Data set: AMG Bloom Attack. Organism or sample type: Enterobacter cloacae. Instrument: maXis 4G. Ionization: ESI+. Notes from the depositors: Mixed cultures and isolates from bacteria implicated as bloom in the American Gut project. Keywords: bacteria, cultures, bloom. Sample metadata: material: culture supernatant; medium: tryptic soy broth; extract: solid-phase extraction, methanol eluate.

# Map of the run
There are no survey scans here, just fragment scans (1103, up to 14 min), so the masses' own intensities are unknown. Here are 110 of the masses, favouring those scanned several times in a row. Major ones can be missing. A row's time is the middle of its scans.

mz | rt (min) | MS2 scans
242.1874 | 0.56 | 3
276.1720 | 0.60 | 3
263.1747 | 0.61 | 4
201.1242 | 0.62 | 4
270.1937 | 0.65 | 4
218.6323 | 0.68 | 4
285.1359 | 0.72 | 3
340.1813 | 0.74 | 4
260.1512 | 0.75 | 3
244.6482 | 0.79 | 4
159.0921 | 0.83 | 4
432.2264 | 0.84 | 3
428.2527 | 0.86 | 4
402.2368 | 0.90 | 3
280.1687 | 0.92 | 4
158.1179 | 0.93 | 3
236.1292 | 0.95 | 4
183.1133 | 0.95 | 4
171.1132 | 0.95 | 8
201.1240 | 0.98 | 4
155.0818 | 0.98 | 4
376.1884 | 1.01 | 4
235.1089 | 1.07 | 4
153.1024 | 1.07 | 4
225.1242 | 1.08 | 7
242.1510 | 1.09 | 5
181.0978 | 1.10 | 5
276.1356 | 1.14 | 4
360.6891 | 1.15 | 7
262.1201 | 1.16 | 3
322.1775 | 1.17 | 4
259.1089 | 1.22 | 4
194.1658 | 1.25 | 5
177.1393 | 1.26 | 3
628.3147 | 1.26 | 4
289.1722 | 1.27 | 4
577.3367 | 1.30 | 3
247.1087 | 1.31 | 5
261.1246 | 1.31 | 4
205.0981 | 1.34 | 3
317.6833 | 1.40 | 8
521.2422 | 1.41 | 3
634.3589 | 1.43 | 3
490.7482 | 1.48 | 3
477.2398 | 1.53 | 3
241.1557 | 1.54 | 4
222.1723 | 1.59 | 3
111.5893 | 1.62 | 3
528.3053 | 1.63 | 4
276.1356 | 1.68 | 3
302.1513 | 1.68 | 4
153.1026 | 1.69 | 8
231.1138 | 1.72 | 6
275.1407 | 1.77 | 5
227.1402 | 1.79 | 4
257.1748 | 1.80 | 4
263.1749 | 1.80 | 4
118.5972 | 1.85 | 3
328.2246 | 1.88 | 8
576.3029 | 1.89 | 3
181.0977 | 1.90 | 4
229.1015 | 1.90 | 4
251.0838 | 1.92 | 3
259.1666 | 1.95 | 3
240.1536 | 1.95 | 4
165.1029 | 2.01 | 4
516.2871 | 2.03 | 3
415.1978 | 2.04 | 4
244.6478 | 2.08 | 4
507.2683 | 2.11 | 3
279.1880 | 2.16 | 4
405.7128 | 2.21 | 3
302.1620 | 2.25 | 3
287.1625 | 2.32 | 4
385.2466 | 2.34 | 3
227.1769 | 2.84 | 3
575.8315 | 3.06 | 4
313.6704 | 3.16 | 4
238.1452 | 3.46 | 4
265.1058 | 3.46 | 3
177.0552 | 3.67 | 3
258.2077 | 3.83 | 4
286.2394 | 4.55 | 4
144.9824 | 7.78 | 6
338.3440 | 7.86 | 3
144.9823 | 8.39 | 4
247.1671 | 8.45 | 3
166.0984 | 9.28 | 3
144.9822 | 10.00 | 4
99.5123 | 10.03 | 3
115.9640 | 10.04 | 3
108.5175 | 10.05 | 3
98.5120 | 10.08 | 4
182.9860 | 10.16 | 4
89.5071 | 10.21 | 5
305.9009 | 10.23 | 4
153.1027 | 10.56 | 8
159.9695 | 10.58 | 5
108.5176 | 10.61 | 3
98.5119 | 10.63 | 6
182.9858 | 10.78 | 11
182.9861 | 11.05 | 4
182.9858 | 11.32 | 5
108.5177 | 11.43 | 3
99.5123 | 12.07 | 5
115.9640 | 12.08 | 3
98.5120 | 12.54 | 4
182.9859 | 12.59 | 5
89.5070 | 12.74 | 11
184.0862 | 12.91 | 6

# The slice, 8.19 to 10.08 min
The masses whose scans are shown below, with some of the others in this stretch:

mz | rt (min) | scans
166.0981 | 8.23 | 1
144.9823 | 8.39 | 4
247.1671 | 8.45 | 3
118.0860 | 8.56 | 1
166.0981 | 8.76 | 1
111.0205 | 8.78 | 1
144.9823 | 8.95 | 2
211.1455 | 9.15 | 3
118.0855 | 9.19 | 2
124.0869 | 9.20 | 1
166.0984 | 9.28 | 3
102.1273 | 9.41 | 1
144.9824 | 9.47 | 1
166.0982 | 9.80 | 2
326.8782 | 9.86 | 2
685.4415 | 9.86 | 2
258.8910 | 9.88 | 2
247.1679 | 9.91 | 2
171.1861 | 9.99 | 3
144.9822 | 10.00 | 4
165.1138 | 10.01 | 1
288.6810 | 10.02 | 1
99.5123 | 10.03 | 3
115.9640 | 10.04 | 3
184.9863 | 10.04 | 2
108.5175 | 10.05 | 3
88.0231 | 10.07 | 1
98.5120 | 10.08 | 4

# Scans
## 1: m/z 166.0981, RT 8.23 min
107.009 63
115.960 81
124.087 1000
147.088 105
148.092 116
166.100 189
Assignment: Ion C8H12N3O+, likely [M+H]+ of C8H11N3O; structure open. Estimated probability 0.72.
Ranked candidates for C8H11N3O [M+H]+: 0.10 CC(=O)Nc1cc(C)cc(N)n1 (in silico) | 0.90 not listed
Assigned peaks: 124.087 = C6H10N3+ (C2H2O lost)

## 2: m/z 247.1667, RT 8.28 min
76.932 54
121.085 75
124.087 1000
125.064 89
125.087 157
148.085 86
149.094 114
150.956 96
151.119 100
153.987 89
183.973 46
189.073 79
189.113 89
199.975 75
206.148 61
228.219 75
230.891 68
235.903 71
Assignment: Tentative composition C12H19N6+. A better scan would help confirm this. Estimated probability 0.86.
Assigned peaks: 189.113 = C10H13N4+ (C2H6N2 lost) | 148.085 = C8H10N3+ (C4H9N3 lost) | 124.087 = C6H10N3+ (C6H9N3 lost)

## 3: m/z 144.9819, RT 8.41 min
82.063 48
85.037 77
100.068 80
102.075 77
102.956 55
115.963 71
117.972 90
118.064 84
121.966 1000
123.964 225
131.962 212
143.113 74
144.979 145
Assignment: Likely inorganic or metal-containing ion. Estimated probability 0.80.

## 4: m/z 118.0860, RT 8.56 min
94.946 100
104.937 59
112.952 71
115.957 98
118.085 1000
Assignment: Tentative composition C5H12NO2+.

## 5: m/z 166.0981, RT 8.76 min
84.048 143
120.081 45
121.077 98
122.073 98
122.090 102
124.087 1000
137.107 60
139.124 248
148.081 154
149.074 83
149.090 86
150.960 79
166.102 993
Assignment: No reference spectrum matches. Formula candidates: C8H12N3O+, score 0.87. If right, neutral C8H11N3O, [M+H]+. Under C8H12N3O+: fragments: 124.087 C6H10N3+, 121.077 C7H9N2+. Precursor loses C2H2O to 124.087.

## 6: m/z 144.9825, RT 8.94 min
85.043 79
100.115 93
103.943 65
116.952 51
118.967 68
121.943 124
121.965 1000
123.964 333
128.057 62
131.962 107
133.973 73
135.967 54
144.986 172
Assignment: Likely inorganic or metal-containing ion. Estimated probability 0.80.

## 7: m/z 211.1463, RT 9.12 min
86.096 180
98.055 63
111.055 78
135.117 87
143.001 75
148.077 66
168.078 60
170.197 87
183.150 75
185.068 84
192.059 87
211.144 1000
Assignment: Tentative composition C11H19N2O2+. A better scan would help confirm this.

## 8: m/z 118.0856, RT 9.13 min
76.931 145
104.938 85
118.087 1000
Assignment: Tentative composition C5H12NO2+. A better scan would help confirm this.

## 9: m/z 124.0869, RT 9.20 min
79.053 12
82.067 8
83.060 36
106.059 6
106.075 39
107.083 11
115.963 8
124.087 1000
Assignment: Tentative composition C6H10N3+.

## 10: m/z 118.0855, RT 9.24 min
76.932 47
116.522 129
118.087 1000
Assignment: Tentative composition C5H12NO2+. A better scan would help confirm this.

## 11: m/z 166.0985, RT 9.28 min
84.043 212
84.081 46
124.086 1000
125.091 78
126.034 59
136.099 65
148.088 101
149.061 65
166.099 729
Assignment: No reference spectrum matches. Formula candidates: C8H12N3O+, score 0.73. If right, neutral C8H11N3O, [M+H]+. Under C8H12N3O+: assigned ions: 148.088 C8H10N3+, 124.086 C6H10N3+, 84.081 C5H10N+, 84.043 C4H6NO+. Precursor loses H2O to 148.088, C2H2O to 124.086.

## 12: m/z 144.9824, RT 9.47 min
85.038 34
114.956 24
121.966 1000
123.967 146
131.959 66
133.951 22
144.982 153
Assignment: Likely inorganic or metal-containing ion. Estimated probability 0.80.

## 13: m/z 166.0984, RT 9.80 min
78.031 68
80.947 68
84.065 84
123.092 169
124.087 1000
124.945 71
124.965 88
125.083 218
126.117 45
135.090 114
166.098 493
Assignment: Ion C8H12N3O+, likely [M+H]+ of C8H11N3O; structure open. Estimated probability 0.88. Class: Organonitrogen compounds. A better scan would help confirm this.
Ranked candidates for C8H11N3O [M+H]+: 0.06 N-(2,5-dimethylpyrimidin-4-yl)acetamide, CC(=O)Nc1nc(C)ncc1C (in silico) | 0.05 N-(2,6-dimethylpyrimidin-4-yl)acetamide, CC(=O)Nc1cc(C)nc(C)n1 (in silico) | 0.05 N-(4,6-dimethylpyrimidin-2-yl)acetamide, CC(=O)Nc1nc(C)cc(C)n1 | 0.84 not listed
Assigned peaks: 166.098 = C8H12N3O+ (precursor) | 124.087 = C6H10N3+ (C2H2O lost) | 123.092 = C7H11N2+ (HNCO lost)

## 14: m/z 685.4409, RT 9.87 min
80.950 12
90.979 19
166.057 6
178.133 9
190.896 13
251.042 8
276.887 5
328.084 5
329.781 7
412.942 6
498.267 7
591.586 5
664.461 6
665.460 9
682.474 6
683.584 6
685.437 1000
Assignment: Tentative composition C42H63NaO4P+. This ion alone may not settle the call.

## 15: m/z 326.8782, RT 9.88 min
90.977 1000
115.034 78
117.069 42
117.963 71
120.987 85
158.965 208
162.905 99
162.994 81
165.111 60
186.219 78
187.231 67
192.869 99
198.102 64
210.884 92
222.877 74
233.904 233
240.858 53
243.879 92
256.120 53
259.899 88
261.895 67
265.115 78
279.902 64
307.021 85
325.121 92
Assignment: Probably not a sample metabolite as such: salt cluster ion, C2H6O6Cl2Na4K+. A better scan would help confirm this. Estimated probability 0.92.

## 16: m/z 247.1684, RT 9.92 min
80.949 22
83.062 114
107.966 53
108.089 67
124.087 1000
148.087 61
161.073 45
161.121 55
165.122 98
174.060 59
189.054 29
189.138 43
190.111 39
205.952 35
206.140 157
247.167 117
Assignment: Tentative composition C12H19N6+. A better scan would help confirm this. Estimated probability 0.88.
Assigned peaks: 247.167 = C12H19N6+ (precursor) | 206.140 = C10H16N5+ (C2H3N lost) | 148.087 = C8H10N3+ (C4H9N3 lost) | 124.087 = C6H10N3+ (C6H9N3 lost) | 83.062 = C4H7N2+ (C8H12N4 lost)

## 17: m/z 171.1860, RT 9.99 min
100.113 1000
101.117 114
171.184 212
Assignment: Ion C10H23N2+, likely [M+H]+ of C10H22N2; structure open. Estimated probability 0.72.
Assigned peaks: 171.184 = C10H23N2+ (precursor) | 100.113 = C6H14N+ (C4H9N lost)

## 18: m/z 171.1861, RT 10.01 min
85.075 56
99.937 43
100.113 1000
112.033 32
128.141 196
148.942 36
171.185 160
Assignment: Ion C10H23N2+, likely [M+H]+ of C10H22N2; structure open. Estimated probability 0.86.
Assigned peaks: 171.185 = C10H23N2+ (precursor) | 100.113 = C6H14N+ (C4H9N lost) | 85.075 = C4H9N2+ (C6H14 lost)

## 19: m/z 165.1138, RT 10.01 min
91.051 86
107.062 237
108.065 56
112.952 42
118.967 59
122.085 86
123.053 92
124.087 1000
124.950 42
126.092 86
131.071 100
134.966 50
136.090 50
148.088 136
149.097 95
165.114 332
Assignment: Composition C8H13N4+; not identified further. A better scan would help confirm this. Estimated probability 0.97.
Assigned peaks: 165.114 = C8H13N4+ (precursor) | 148.088 = C8H10N3+ (NH3 lost) | 124.087 = C6H10N3+ (C2H3N lost) | 107.062 = C6H7N2+ (C2H6N2 lost)

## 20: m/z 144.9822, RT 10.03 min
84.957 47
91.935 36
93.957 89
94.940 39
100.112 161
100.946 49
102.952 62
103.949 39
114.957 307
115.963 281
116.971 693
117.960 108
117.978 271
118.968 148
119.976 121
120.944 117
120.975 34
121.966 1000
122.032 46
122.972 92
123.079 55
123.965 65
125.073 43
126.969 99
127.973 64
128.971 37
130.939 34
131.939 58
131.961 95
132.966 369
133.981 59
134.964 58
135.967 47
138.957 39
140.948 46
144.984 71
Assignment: Likely inorganic or metal-containing ion. Estimated probability 0.80.

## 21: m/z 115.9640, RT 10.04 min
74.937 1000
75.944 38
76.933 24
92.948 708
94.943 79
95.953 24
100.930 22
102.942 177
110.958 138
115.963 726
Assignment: Likely inorganic or metal-containing ion. Estimated probability 0.80.

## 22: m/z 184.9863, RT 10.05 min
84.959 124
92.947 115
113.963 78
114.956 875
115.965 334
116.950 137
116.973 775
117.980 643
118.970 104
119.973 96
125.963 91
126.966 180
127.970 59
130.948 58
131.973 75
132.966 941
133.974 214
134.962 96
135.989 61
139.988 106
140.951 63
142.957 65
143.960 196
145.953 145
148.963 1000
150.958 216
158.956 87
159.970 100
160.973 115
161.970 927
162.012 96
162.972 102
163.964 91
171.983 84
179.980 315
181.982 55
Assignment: Likely inorganic or metal-containing ion. Estimated probability 0.80.

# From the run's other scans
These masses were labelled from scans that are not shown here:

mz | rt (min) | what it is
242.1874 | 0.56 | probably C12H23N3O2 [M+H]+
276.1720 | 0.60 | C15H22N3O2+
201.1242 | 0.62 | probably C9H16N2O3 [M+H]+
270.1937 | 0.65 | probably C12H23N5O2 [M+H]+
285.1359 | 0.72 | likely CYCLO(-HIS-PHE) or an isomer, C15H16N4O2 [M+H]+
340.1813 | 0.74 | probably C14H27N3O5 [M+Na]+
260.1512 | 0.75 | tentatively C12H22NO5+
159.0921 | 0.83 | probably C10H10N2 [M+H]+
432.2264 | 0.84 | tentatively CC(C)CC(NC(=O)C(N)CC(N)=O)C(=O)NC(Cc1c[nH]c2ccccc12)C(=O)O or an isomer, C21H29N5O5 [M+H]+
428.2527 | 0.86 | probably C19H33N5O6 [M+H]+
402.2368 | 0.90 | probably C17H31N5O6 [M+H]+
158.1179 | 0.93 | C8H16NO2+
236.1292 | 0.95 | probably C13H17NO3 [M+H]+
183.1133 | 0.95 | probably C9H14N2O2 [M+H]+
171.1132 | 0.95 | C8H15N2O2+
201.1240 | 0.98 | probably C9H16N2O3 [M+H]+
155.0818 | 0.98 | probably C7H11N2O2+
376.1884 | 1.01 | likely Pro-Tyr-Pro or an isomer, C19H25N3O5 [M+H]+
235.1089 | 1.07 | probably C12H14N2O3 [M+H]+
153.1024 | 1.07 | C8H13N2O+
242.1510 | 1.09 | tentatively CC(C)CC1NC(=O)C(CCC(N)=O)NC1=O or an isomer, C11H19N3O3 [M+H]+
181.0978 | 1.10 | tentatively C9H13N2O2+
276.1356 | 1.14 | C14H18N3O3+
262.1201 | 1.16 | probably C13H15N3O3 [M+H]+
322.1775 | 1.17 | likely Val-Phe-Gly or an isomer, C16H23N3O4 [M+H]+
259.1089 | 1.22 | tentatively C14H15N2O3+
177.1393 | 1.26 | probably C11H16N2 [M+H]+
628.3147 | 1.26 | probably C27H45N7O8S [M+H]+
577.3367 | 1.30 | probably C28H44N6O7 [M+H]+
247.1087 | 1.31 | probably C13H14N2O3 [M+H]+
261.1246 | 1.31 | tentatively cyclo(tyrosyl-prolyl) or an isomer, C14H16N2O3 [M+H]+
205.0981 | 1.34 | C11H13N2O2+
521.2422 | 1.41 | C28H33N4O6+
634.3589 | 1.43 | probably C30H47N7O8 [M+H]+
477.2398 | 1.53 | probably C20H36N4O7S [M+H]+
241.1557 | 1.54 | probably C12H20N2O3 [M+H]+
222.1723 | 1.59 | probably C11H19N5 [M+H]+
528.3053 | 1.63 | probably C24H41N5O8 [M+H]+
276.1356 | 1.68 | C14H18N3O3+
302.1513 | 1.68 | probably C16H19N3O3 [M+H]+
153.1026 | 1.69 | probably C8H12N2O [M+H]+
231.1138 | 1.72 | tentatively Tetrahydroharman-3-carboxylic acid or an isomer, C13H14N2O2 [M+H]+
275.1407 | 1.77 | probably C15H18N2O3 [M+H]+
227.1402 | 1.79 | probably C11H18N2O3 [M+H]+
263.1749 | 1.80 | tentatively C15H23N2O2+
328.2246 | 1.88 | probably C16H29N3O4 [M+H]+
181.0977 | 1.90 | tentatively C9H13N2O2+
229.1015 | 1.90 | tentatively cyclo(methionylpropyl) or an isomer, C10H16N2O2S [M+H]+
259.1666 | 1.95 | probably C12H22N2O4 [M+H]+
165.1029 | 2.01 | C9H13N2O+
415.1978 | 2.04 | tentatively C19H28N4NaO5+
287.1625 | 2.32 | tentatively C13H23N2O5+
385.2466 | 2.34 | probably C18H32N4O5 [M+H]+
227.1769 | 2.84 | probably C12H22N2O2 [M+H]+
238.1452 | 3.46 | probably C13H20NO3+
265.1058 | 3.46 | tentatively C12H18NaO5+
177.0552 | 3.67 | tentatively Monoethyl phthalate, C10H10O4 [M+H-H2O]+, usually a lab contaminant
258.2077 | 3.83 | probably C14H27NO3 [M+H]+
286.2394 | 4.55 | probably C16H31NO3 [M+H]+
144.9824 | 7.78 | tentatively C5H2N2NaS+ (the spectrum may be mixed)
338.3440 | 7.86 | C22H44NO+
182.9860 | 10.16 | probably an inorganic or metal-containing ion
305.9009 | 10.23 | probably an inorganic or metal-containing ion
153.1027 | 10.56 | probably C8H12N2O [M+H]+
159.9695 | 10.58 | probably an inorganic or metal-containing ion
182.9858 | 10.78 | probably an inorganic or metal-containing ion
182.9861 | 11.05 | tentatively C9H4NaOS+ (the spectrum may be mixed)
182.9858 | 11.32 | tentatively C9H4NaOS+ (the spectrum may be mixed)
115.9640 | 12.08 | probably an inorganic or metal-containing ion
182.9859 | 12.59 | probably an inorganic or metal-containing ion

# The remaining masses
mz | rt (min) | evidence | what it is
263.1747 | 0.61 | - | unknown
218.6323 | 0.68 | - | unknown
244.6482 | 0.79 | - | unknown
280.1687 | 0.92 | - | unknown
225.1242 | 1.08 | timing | probably [M+H-NH3]+ of the molecule that gives 242.1510 (tentatively CC(C)CC1NC(=O)C(CCC(N)=O)NC1=O or an isomer)
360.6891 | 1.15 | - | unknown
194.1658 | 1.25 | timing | probably [M+NH4]+ of the molecule that gives 177.1393 (C11H16N2)
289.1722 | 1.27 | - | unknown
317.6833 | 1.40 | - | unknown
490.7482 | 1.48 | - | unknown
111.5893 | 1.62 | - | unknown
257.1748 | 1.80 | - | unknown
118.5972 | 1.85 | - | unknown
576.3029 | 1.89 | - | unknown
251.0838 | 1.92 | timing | probably [M+Na]+ of the molecule that gives 229.1015 (tentatively cyclo(methionylpropyl) or an isomer)
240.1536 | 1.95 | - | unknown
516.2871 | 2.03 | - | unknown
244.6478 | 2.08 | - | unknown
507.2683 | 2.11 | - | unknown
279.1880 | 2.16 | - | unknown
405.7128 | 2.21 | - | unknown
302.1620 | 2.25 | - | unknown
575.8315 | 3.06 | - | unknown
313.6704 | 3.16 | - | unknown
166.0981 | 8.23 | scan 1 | probably C8H11N3O [M+H]+
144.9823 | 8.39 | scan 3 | probably an inorganic or metal-containing ion
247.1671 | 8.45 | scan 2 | tentatively C12H19N6+
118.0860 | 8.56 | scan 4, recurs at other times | tentatively C5H12NO2+ (perhaps background, or a peak's tail)
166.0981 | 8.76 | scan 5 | unknown
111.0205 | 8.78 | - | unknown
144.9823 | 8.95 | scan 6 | probably an inorganic or metal-containing ion
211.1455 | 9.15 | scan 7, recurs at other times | tentatively C11H19N2O2+ (perhaps background, or a peak's tail)
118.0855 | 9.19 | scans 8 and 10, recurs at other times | tentatively C5H12NO2+ (perhaps background, or a peak's tail)
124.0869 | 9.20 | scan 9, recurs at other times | tentatively C6H10N3+ (perhaps background, or a peak's tail)
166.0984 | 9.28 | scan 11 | unknown
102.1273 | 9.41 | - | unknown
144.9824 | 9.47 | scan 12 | probably an inorganic or metal-containing ion
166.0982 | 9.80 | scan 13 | probably C8H11N3O [M+H]+
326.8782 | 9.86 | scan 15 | probably a salt cluster ion
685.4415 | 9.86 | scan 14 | tentatively C42H63NaO4P+
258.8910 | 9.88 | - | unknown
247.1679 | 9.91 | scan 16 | tentatively C12H19N6+
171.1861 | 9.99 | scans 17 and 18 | probably C10H22N2 [M+H]+
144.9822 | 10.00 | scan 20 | probably an inorganic or metal-containing ion
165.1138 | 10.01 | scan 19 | probably C8H13N4+
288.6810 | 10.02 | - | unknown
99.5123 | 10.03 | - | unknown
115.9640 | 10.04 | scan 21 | probably an inorganic or metal-containing ion
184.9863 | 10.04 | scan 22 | probably an inorganic or metal-containing ion
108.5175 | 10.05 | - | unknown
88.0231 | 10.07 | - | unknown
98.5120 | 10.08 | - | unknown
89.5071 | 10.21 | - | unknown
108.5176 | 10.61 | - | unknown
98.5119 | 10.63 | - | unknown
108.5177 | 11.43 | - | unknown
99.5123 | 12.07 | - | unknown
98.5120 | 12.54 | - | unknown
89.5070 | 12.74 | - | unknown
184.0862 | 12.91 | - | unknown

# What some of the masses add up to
- At 1.09 min, 2 masses probably come from one molecule, tentatively CC(C)CC1NC(=O)C(CCC(N)=O)NC1=O or an isomer (C11H19N3O3): 242.1510 [M+H]+ and 225.1242 [M+H-NH3]+.
- At 1.26 min, 2 masses probably come from one molecule, C11H16N2: 177.1393 [M+H]+ and 194.1658 [M+NH4]+.
- At 1.90 min, 2 masses probably come from one molecule, tentatively cyclo(methionylpropyl) or an isomer (C10H16N2O2S): 229.1015 [M+H]+ and 251.0838 [M+Na]+.